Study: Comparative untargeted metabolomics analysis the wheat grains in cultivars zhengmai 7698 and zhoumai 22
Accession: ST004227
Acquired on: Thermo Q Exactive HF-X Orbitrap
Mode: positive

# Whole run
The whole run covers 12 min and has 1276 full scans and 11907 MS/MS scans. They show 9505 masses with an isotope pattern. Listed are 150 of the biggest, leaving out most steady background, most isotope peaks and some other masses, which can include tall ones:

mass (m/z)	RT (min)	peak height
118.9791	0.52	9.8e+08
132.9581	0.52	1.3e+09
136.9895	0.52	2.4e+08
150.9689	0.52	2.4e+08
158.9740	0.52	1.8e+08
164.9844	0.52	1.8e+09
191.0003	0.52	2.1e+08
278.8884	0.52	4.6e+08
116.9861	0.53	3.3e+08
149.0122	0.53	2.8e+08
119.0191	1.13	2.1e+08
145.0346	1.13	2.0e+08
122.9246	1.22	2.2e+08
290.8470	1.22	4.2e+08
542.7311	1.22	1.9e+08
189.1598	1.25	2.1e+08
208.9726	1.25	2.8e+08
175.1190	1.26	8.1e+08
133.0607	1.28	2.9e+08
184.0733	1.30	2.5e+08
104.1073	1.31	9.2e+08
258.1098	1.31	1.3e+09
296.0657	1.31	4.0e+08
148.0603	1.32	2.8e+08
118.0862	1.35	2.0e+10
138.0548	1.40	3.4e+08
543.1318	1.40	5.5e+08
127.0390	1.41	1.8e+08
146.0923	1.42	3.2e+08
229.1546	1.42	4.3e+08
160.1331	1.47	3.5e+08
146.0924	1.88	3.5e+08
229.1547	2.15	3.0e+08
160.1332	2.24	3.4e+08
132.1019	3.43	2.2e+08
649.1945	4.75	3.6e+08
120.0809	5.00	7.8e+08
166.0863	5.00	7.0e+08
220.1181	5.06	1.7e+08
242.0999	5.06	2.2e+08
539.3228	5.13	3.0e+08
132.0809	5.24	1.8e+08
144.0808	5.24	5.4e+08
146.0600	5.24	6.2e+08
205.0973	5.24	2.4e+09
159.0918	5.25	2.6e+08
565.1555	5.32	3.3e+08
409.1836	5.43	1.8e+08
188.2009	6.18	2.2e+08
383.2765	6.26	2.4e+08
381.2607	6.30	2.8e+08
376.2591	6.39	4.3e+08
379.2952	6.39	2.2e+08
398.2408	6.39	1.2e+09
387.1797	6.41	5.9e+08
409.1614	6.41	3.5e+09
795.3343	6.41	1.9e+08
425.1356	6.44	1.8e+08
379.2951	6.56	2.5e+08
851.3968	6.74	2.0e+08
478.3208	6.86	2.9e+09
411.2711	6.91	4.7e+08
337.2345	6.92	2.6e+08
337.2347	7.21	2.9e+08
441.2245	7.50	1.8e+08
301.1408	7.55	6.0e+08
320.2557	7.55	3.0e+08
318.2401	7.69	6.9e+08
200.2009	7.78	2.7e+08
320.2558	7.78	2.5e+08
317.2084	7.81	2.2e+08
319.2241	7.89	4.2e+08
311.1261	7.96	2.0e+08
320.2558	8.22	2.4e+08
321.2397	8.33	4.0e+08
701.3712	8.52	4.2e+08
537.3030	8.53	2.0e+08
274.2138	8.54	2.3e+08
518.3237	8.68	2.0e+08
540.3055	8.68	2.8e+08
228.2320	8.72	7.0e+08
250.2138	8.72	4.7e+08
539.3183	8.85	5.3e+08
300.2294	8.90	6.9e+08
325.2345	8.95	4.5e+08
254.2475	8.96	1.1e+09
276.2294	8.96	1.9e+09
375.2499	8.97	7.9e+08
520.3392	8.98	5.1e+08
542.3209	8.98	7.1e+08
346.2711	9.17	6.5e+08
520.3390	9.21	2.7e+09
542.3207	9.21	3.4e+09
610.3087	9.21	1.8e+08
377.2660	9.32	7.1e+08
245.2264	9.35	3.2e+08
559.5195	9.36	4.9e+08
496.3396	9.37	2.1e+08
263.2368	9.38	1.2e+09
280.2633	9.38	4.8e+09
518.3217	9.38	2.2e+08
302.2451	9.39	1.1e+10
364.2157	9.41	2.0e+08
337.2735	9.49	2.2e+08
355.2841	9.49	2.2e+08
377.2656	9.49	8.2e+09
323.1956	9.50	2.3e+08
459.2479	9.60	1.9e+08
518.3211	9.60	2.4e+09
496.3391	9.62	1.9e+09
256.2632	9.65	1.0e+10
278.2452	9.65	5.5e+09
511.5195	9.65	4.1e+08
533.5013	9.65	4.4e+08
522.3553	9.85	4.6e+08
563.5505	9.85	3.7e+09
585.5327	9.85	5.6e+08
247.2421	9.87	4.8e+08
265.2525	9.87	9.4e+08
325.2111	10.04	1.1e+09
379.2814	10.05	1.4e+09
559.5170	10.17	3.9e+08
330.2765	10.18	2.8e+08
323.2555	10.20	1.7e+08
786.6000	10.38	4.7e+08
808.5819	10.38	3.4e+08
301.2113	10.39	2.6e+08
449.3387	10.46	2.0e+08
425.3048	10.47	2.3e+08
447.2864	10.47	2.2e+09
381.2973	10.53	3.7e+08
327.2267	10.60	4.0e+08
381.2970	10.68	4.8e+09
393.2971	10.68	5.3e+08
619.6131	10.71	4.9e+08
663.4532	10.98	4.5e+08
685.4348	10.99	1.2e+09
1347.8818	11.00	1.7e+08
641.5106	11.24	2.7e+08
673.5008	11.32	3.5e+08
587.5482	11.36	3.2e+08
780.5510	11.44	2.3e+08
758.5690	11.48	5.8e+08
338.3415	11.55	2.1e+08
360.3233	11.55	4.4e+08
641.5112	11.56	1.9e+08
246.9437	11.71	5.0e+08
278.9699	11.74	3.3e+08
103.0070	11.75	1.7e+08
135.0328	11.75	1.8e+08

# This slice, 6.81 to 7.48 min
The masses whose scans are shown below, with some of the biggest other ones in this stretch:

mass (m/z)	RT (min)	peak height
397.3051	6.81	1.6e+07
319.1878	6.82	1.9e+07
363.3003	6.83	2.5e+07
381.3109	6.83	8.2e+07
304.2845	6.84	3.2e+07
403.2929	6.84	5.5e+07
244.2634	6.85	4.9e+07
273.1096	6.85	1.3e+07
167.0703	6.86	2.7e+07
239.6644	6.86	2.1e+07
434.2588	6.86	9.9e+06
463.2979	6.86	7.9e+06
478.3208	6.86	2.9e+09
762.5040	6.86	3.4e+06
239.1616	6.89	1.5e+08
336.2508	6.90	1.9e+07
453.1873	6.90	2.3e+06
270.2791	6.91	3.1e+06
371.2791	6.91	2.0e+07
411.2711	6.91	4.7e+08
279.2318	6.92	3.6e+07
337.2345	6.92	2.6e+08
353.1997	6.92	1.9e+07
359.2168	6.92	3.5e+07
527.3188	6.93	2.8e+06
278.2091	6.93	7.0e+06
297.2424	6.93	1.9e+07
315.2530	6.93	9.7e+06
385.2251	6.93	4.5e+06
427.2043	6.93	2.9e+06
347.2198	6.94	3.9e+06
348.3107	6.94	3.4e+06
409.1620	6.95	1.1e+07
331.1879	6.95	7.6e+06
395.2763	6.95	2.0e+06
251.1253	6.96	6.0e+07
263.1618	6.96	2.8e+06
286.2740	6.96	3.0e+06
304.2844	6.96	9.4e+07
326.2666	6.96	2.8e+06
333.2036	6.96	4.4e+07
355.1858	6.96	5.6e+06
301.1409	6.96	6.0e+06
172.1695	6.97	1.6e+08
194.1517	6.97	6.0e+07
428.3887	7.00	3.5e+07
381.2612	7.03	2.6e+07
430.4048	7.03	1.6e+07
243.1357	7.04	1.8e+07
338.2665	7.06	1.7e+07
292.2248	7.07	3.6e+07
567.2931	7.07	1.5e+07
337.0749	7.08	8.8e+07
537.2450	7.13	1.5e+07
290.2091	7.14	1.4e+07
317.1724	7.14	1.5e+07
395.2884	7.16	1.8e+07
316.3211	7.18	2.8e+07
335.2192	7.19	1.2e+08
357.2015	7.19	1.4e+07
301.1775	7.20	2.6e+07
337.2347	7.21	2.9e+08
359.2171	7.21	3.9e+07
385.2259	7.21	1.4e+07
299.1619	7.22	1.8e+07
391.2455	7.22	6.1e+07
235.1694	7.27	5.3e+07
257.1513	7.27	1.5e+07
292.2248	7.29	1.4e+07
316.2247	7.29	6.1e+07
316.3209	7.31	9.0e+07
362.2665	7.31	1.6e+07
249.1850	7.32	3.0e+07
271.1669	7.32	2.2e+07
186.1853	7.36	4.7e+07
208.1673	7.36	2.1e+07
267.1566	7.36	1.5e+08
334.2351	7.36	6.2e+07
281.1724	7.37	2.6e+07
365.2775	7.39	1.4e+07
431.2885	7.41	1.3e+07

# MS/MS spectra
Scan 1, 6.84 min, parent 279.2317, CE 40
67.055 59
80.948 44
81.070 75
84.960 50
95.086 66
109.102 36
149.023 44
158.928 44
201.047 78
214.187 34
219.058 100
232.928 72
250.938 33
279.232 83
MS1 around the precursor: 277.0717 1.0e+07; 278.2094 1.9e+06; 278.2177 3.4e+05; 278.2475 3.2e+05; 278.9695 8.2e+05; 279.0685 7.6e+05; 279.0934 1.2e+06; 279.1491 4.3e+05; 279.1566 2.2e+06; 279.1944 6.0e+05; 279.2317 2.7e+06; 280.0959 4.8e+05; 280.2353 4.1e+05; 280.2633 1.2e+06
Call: Ion formula C18H31O2+; adduct and structure open. The spectrum may be mixed.

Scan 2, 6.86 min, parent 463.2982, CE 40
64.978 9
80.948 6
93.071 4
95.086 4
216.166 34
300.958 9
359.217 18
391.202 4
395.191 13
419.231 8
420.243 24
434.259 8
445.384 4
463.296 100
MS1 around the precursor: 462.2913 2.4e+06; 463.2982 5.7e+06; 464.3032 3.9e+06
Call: Ion formula probably C29H44KO2+. Another ion of the same compound would help confirm this.

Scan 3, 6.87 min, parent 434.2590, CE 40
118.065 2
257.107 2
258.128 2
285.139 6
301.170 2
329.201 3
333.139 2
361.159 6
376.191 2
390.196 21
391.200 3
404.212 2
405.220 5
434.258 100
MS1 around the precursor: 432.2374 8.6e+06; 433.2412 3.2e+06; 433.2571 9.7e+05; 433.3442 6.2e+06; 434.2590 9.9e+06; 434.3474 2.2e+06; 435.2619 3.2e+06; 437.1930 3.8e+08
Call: Appears at about the same time as scan 2, which has this ion among its fragments, so it may be a piece formed before the scan. Going by this scan only: Ion C30H32N3+, likely [M+H]+ of C30H31N3; structure open. (p = 0.77).
Peak formulas, by exact mass: 434.258 = C30H32N3+ (precursor); 405.220 = C28H27N3+•; 404.212 = C28H26N3+; 390.196 = C27H24N3+; 333.139 = C24H17N2+; 329.201 = C23H25N2+; 301.170 = C21H21N2+; 285.139 = C20H17N2+; 258.128 = C19H16N+; 118.065 = C8H8N+

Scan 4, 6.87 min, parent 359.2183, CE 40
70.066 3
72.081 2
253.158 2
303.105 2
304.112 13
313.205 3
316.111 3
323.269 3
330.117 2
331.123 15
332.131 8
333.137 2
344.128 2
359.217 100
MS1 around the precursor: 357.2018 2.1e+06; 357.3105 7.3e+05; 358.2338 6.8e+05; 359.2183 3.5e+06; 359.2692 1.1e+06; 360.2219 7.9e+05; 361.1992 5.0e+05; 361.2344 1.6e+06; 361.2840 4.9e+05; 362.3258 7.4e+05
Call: By mass alone: 72.081 C4H10N+, 70.066 C4H8N+. Possible markers: 70.066 (proline immonium). Formula: undetermined. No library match.

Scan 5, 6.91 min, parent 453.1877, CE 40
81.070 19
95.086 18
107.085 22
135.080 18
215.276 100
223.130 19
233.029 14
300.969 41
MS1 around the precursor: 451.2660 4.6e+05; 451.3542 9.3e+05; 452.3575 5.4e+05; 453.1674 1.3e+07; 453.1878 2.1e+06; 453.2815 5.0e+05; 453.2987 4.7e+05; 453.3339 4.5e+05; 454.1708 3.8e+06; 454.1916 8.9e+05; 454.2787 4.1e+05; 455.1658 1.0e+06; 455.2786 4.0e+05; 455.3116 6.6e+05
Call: By mass alone: 107.085 C8H11+, 95.086 C7H11+, 81.070 C6H9+. Formula: undetermined. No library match. The spectrum may be mixed.

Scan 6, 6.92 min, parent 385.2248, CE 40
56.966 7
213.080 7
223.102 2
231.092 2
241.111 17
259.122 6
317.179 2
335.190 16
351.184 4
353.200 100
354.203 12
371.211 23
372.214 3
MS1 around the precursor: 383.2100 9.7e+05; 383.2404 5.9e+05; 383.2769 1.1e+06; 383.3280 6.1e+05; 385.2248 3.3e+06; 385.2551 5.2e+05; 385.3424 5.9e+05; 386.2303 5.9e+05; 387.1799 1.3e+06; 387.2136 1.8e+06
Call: Precursor loses CH4O to 353.200. Tentative formulas, best first: C20H34ClN2O3+, score 0.27. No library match.

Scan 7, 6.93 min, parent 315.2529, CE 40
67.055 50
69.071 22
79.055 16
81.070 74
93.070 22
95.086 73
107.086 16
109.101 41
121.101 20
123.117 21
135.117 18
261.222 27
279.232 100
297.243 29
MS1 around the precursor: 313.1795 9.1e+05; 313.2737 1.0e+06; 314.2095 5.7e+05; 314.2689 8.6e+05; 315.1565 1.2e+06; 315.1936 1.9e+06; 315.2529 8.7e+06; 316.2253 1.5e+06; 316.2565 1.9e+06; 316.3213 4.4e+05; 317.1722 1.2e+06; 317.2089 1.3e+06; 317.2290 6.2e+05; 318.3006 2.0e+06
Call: A weak lead: FA 18:1;O2, C18H34O4, [M+H]+. (p = 0.54).
Peak formulas, by exact mass: 297.243 = C18H33O3+; 279.232 = C18H31O2+; 261.222 = C18H29O+; 135.117 = C10H15+; 123.117 = C9H15+; 121.101 = C9H13+; 109.101 = C8H13+; 107.086 = C8H11+; 95.086 = C7H11+; 93.070 = C7H9+; 81.070 = C6H9+; 79.055 = C6H7+; 69.071 = C5H9+; 67.055 = C5H7+

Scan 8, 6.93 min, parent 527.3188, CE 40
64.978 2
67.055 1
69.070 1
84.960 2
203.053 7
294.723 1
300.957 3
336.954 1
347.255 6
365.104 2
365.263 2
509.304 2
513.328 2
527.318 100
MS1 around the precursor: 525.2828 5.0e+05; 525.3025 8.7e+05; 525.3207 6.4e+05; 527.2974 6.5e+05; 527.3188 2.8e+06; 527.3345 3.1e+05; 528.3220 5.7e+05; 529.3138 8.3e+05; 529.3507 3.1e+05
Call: Precursor loses C6H12O6 to 347.255. By mass alone: 69.070 C5H9+, 67.055 C5H7+. Formula: undetermined. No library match.

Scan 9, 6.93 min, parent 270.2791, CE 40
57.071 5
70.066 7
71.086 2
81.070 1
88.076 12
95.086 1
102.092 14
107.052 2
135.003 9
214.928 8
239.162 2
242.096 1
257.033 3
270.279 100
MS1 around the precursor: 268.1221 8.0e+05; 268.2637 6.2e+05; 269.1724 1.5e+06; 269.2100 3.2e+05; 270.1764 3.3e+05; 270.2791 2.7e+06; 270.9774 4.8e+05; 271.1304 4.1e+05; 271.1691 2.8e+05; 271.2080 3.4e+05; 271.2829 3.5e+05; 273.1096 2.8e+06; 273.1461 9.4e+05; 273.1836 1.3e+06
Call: Ion formula C17H36NO+; adduct and structure open. (p = 0.99).
Peak formulas, by exact mass: 270.279 = C17H36NO+ (precursor); 102.092 = C5H12NO+; 95.086 = C7H11+; 88.076 = C4H10NO+; 81.070 = C6H9+; 71.086 = C5H11+; 70.066 = C4H8N+; 57.071 = C4H9+

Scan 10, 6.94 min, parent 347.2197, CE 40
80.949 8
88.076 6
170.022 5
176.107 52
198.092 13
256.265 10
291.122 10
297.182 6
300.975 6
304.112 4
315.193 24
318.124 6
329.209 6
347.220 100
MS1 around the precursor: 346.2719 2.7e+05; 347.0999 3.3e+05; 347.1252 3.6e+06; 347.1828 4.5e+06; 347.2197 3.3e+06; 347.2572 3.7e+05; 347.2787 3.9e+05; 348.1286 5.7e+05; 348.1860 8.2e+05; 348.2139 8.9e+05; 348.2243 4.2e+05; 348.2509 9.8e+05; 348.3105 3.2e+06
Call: Ion formula probably C19H32NaO4+. Another ion of the same compound would help confirm this. The spectrum may be mixed.

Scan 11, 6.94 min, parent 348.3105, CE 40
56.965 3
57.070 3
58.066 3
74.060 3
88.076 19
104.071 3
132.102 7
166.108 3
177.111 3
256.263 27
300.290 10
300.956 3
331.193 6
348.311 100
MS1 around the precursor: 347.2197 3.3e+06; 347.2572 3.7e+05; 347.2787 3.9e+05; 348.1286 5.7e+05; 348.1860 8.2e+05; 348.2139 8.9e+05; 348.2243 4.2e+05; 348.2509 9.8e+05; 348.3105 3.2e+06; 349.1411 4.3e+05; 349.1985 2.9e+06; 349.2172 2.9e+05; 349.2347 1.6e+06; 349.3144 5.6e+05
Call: Ion formula C19H42NO4+; adduct and structure open. (p = 0.97).
Peak formulas, by exact mass: 348.311 = C19H42NO4+ (precursor); 300.290 = C18H38NO2+; 256.263 = C16H34NO+; 166.108 = C6H16NO4+; 132.102 = C6H14NO2+; 104.071 = C4H10NO2+; 88.076 = C4H10NO+; 74.060 = C3H8NO+; 58.066 = C3H8N+; 57.070 = C4H9+

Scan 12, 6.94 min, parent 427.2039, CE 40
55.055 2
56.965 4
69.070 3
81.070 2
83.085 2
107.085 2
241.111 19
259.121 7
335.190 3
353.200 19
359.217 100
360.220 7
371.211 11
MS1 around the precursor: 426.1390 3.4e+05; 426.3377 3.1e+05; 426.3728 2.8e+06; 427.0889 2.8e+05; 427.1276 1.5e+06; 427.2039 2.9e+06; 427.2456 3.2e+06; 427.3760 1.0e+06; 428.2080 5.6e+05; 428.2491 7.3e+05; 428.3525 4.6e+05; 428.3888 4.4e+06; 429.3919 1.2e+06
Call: Formula: undetermined. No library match. The spectrum may be mixed.

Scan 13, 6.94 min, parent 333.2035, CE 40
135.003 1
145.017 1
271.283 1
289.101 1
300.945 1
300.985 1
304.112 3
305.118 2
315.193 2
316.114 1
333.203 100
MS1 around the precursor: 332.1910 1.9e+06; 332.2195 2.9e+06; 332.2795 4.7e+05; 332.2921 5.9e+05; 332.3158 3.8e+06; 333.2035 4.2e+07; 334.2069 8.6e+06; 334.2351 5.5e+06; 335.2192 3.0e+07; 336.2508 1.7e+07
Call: Ion formula probably C18H30NaO4+. This scan alone may not settle the call.

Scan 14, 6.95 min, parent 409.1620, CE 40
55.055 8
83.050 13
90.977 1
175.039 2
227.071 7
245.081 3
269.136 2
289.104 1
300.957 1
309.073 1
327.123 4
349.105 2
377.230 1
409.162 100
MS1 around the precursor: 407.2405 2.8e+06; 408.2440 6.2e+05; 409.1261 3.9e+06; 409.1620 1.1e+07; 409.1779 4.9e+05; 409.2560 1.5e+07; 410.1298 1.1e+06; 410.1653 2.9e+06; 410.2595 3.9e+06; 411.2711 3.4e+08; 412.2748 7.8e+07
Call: Ion C22H26NaO6+, likely [M+Na]+ of C22H26O6; structure open. (p = 0.87) The spectrum may be mixed.
Structure candidates for C22H26O6 [M+Na]+, most likely first: CC=C(C)C(=O)OC1C(OC(C)C)c2c(ccc3ccc(=O)oc23)OC1(C)C (in silico) (0.11); other (0.89)
Peak formulas, by exact mass: 409.162 = C22H26NaO6+ (precursor); 349.105 = C19H18NaO5+; 309.073 = C16H14NaO5+; 289.104 = C14H18NaO5+; 245.081 = C14H13O4+; 227.071 = C14H11O3+; 175.039 = C10H7O3+; 83.050 = C5H7O+; 55.055 = C4H7+

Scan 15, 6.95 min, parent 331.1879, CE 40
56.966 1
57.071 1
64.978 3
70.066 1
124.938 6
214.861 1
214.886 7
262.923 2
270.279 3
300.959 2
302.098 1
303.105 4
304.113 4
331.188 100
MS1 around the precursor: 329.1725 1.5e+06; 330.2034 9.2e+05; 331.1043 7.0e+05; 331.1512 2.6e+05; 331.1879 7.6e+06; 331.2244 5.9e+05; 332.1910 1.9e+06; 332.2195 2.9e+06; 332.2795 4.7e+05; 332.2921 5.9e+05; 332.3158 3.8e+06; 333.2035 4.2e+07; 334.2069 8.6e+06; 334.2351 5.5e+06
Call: By mass alone: 70.066 C4H8N+, 57.071 C4H9+. Formula: undetermined. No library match.

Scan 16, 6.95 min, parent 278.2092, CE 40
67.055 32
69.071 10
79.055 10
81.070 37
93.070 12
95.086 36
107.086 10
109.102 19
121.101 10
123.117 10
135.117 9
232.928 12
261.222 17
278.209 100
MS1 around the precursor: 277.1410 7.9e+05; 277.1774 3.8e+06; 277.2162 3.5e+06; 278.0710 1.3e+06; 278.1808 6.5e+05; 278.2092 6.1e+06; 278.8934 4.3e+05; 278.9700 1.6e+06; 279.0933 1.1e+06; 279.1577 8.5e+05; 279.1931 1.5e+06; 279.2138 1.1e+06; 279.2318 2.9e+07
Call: By mass alone: 123.117 C9H15+, 109.102 C8H13+, 95.086 C7H11+, 81.070 C6H9+, 69.071 C5H9+, 67.055 C5H7+. Formula: undetermined. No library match.

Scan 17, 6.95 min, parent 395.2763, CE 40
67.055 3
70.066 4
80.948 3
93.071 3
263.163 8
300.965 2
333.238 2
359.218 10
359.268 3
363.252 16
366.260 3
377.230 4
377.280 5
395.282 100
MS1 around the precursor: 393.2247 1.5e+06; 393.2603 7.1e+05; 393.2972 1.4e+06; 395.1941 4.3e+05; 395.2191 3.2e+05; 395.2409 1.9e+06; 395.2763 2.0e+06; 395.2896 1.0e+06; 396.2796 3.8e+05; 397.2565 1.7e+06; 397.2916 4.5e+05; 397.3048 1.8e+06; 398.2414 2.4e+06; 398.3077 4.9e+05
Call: Precursor loses CH4O to 363.252. By mass alone: 93.071 C7H9+, 70.066 C4H8N+, 67.055 C5H7+. Possible markers: 70.066 (proline immonium). Formula: undetermined. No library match. The spectrum may be mixed.

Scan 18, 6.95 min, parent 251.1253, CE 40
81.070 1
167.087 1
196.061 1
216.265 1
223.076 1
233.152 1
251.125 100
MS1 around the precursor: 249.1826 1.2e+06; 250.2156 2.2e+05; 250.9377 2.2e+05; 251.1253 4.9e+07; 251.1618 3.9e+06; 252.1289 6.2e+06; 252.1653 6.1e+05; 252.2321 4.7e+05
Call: Ion formula C12H20NaO4+; adduct and structure open. This scan alone may not settle the call.

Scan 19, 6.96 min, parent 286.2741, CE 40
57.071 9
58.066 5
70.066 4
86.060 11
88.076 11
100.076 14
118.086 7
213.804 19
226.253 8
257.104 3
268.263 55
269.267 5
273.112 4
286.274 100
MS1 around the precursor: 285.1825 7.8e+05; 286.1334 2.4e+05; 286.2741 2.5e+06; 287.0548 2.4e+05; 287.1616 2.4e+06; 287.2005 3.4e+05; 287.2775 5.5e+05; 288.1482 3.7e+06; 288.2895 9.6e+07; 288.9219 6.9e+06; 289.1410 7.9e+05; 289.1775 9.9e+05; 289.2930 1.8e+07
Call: Ion C17H36NO2+, likely [M+H]+ of C17H35NO2; structure open. (p = 0.84).
Peak formulas, by exact mass: 286.274 = C17H36NO2+ (precursor); 268.263 = C17H34NO+; 226.253 = C15H32N+; 118.086 = C5H12NO2+; 100.076 = C5H10NO+; 88.076 = C4H10NO+; 86.060 = C4H8NO+; 70.066 = C4H8N+; 58.066 = C3H8N+; 57.071 = C4H9+

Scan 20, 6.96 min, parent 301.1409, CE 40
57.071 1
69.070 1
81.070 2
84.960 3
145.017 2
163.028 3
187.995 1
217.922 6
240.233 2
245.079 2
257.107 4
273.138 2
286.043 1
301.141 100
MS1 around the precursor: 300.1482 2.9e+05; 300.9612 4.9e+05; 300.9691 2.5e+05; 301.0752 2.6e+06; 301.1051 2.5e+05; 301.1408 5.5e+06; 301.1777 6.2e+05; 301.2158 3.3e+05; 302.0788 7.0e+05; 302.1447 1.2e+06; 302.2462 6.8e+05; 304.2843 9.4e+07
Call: Ion formula probably C16H22NaO4+. This scan alone may not settle the call.

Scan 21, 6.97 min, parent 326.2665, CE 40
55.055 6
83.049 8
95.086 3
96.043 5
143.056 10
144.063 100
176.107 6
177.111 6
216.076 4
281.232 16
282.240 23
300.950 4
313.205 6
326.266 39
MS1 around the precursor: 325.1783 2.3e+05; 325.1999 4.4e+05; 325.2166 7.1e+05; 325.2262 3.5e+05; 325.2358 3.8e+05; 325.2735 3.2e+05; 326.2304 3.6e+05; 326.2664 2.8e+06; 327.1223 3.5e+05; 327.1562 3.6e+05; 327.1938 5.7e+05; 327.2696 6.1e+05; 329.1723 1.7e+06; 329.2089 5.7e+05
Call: Tentatively N,N-bis(2-hydroxyethyl)tridecan-1-amine oxide, CCCCCCCCCCCCC[N+]([O-])(CCO)CCO or a related isomer (C17H37NO3, [M+Na]+). (p = 0.50). Class: Organonitrogen compounds. Another ion of the same compound would help confirm this.
Peak formulas, by exact mass: 326.266 = C17H37NNaO3+ (precursor); 282.240 = C15H33NNaO2+; 144.063 = C4H11NNaO3+; 96.043 = C3H7NNaO+; 83.049 = C5H7O+; 55.055 = C4H7+

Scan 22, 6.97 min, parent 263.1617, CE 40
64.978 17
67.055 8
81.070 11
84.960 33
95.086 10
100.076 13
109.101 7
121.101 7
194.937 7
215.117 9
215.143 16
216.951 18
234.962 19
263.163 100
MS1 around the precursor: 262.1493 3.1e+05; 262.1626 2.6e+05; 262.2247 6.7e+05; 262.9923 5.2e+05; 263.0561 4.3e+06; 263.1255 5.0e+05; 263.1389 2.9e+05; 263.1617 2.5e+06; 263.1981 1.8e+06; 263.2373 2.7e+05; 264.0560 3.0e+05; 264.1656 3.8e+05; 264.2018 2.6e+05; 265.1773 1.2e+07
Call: Ion formula probably C14H24NaO3+. This spectrum alone may not be enough to confirm it. The spectrum may be mixed.

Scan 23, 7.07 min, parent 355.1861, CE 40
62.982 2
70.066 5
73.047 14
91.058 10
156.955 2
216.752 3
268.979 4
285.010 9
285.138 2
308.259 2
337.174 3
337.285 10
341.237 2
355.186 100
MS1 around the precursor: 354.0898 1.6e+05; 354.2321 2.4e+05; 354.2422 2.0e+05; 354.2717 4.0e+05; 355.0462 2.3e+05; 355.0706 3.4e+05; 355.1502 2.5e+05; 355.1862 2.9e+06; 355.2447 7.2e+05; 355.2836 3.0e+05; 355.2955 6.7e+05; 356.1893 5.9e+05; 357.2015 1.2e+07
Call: Likely metal adduct ion. (p = 0.85)

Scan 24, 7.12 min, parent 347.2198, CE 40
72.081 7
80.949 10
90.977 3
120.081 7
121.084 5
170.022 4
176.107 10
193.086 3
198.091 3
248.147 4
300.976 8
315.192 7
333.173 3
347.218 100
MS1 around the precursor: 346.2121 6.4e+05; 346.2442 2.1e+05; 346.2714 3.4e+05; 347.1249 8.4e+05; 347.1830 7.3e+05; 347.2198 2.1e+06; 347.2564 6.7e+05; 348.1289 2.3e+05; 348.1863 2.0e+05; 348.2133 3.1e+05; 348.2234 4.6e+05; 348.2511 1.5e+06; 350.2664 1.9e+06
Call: By mass alone: 120.081 C8H10N+, 72.081 C4H10N+. Possible markers: 120.081 (phenylalanine immonium). Formula: undetermined. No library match. The spectrum may be mixed.

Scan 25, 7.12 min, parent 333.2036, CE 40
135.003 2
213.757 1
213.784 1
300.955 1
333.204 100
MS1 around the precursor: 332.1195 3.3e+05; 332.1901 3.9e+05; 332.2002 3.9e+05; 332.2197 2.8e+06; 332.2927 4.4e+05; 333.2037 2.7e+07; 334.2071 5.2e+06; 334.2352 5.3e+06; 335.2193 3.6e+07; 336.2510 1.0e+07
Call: Ion formula probably C18H30NaO4+. This scan alone may not settle the call.

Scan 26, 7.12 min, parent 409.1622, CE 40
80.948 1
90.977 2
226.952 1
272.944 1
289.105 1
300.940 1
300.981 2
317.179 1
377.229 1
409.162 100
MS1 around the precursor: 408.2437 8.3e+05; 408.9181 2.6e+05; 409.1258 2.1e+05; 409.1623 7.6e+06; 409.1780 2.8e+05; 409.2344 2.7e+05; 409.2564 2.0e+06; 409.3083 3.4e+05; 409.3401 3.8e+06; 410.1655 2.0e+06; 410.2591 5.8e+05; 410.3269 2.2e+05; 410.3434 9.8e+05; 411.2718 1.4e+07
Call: Ion formula probably C22H26NaO6+. This scan alone may not settle the call.

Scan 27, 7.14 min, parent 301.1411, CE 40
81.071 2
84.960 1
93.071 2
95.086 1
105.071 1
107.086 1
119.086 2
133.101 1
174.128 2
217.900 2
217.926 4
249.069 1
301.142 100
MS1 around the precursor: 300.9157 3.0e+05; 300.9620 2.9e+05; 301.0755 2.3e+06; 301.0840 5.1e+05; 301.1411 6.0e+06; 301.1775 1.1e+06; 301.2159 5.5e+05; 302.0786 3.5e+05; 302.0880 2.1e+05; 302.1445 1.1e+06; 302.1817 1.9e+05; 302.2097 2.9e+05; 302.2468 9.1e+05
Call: Ion formula probably C16H22NaO4+. This scan alone may not settle the call.

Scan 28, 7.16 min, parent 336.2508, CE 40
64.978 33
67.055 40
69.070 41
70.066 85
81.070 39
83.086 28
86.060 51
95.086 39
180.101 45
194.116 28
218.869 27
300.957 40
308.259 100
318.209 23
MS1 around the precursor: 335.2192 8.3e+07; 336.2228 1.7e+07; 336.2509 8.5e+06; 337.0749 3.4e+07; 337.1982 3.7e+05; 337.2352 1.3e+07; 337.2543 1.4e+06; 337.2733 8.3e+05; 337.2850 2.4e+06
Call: Ion formula C18H35NNaO3+; adduct and structure open. Another ion of the same compound would help confirm this. (p = 0.91) The spectrum may be mixed.
Peak formulas, by exact mass: 194.116 = C9H17NNaO2+; 180.101 = C8H15NNaO2+; 95.086 = C7H11+; 86.060 = C4H8NO+; 83.086 = C6H11+; 81.070 = C6H9+; 70.066 = C4H8N+; 69.070 = C5H9+; 67.055 = C5H7+

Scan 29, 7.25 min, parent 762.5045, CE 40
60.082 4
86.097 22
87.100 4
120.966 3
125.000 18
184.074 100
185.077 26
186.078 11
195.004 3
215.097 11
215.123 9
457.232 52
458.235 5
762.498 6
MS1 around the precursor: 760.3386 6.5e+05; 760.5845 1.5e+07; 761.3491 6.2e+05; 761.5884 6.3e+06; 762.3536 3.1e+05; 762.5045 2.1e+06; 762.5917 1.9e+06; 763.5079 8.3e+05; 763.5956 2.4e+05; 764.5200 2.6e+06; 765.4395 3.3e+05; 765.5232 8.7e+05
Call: Ion formula probably C41H74NNaO8P+. (p = 0.57) The spectrum may be mixed.
Peak formulas, by exact mass: 762.498 = C41H74NNaO8P+ (precursor); 457.232 = C21H39NaO7P+; 86.097 = C5H12N+; 60.082 = C3H10N+

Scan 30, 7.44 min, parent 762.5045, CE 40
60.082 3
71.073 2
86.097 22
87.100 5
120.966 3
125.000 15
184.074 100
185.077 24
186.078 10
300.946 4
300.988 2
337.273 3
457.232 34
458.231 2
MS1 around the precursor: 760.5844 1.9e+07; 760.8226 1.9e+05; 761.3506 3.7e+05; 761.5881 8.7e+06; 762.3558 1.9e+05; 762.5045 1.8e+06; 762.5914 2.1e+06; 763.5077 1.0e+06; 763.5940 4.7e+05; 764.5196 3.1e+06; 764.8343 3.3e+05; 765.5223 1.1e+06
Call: Ion formula probably C41H74NNaO8P+. (p = 0.57) The spectrum may be mixed.
Peak formulas, by exact mass: 457.232 = C21H39NaO7P+; 86.097 = C5H12N+

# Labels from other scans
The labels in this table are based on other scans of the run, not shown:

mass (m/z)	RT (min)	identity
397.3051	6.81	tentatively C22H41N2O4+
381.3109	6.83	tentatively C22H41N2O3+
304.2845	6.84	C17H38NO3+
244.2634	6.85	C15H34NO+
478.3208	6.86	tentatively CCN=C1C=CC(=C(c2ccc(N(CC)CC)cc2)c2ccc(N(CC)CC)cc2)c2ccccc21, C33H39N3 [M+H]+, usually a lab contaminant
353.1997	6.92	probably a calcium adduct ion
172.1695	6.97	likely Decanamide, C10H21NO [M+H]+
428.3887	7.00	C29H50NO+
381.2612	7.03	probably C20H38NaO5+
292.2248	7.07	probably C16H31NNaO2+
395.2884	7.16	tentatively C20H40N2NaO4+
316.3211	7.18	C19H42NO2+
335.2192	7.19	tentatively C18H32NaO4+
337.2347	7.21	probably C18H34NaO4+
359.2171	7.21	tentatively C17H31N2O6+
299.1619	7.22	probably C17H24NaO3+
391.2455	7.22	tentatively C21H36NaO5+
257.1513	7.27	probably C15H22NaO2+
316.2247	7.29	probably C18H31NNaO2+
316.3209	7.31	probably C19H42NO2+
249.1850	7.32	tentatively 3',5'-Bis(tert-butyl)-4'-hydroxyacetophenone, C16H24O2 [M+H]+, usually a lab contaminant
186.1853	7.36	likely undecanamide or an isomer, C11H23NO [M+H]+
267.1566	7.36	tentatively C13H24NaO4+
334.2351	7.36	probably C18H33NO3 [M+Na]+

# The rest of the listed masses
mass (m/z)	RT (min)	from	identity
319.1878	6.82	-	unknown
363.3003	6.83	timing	probably [M+H-H2O]+ of the molecule that gives 381.3109 (tentatively C22H40N2O3)
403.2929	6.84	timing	probably [M+Na]+ of the molecule that gives 381.3109 (tentatively C22H40N2O3)
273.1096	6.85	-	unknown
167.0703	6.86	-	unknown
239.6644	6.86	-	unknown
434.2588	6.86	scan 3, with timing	C30H32N3+, probably an in-source fragment of the molecule that gives 463.2979 (tentatively C29H44KO2+)
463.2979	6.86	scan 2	tentatively C29H44KO2+
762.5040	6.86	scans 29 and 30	tentatively C41H74NNaO8P+ (the spectrum may be mixed)
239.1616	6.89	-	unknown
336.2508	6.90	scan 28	probably C18H35NNaO3+ (the spectrum may be mixed)
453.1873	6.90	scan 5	unknown
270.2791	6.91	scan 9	C17H36NO+
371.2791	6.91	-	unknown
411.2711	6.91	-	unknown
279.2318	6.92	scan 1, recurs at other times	probably C18H31O2+ (the spectrum may be mixed) (perhaps background, or a peak's tail)
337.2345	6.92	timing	probably [M+Na]+ of the molecule that gives 315.2530 (tentatively FA 18:1;O2)
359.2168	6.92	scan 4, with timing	probably [M+2Na-H]+ of the molecule that gives 315.2530 (tentatively FA 18:1;O2)
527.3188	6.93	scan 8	unknown
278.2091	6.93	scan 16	unknown
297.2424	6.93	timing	probably [M+H-H2O]+ of the molecule that gives 315.2530 (tentatively FA 18:1;O2)
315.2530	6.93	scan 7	tentatively FA 18:1;O2, C18H34O4 [M+H]+
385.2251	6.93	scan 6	unknown
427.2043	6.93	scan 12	unknown
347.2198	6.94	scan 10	tentatively C19H32NaO4+ (the spectrum may be mixed)
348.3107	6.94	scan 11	C19H42NO4+
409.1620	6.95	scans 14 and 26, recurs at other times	probably C22H26O6 [M+Na]+ (the spectrum may be mixed) (perhaps background, or a peak's tail)
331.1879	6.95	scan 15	unknown
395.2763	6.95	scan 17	unknown
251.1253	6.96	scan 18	probably C12H20NaO4+
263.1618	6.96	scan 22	tentatively C14H24NaO3+ (the spectrum may be mixed)
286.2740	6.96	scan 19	probably C17H35NO2 [M+H]+
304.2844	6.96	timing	probably [M+H]+ of the molecule that gives 326.2666 (C17H37NO3), usually a lab contaminant
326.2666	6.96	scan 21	tentatively N,N-bis(2-hydroxyethyl)tridecan-1-amine oxide or an isomer, C17H37NO3 [M+Na]+, usually a lab contaminant
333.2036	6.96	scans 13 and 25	tentatively C18H30NaO4+
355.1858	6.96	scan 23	probably a metal adduct ion
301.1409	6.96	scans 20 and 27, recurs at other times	tentatively C16H22NaO4+ (perhaps background, or a peak's tail)
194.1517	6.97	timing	probably [M+Na]+ of the molecule that gives 172.1695 (likely Decanamide)
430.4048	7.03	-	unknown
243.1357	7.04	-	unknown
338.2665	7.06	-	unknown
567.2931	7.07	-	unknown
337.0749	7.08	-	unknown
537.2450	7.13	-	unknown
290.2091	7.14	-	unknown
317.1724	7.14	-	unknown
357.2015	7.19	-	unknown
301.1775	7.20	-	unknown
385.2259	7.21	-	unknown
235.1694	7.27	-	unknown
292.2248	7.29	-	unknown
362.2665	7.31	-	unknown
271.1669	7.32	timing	probably [M+Na]+ of the molecule that gives 249.1850 (tentatively 3',5'-Bis(tert-butyl)-4'-hydroxyacetophenone), usually a lab contaminant
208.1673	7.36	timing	probably [M+Na]+ of the molecule that gives 186.1853 (likely undecanamide or an isomer)
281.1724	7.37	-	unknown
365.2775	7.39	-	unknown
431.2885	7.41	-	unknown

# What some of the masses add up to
- At 6.83 min, 3 masses probably come from one molecule, C22H40N2O3: 381.3109 [M+H]+, 403.2929 [M+Na]+ and 363.3003 [M+H-H2O]+.
- At 6.93 min, 4 masses probably come from one molecule, tentatively FA 18:1;O2 (C18H34O4): 315.2530 [M+H]+, 337.2345 [M+Na]+, 297.2424 [M+H-H2O]+ and 359.2168 [M+2Na-H]+.
- At 6.96 min, 2 masses probably come from one molecule, tentatively N,N-bis(2-hydroxyethyl)tridecan-1-amine oxide or an isomer (C17H37NO3), usually a lab contaminant: 326.2666 [M+Na]+ and 304.2844 [M+H]+.
- At 6.97 min, 2 masses probably come from one molecule, likely Decanamide (C10H21NO): 172.1695 [M+H]+ and 194.1517 [M+Na]+.
- At 7.32 min, 2 masses probably come from one molecule, tentatively 3',5'-Bis(tert-butyl)-4'-hydroxyacetophenone (C16H24O2), usually a lab contaminant: 249.1850 [M+H]+ and 271.1669 [M+Na]+.
- At 7.36 min, 2 masses probably come from one molecule, likely undecanamide or an isomer (C11H23NO): 186.1853 [M+H]+ and 208.1673 [M+Na]+.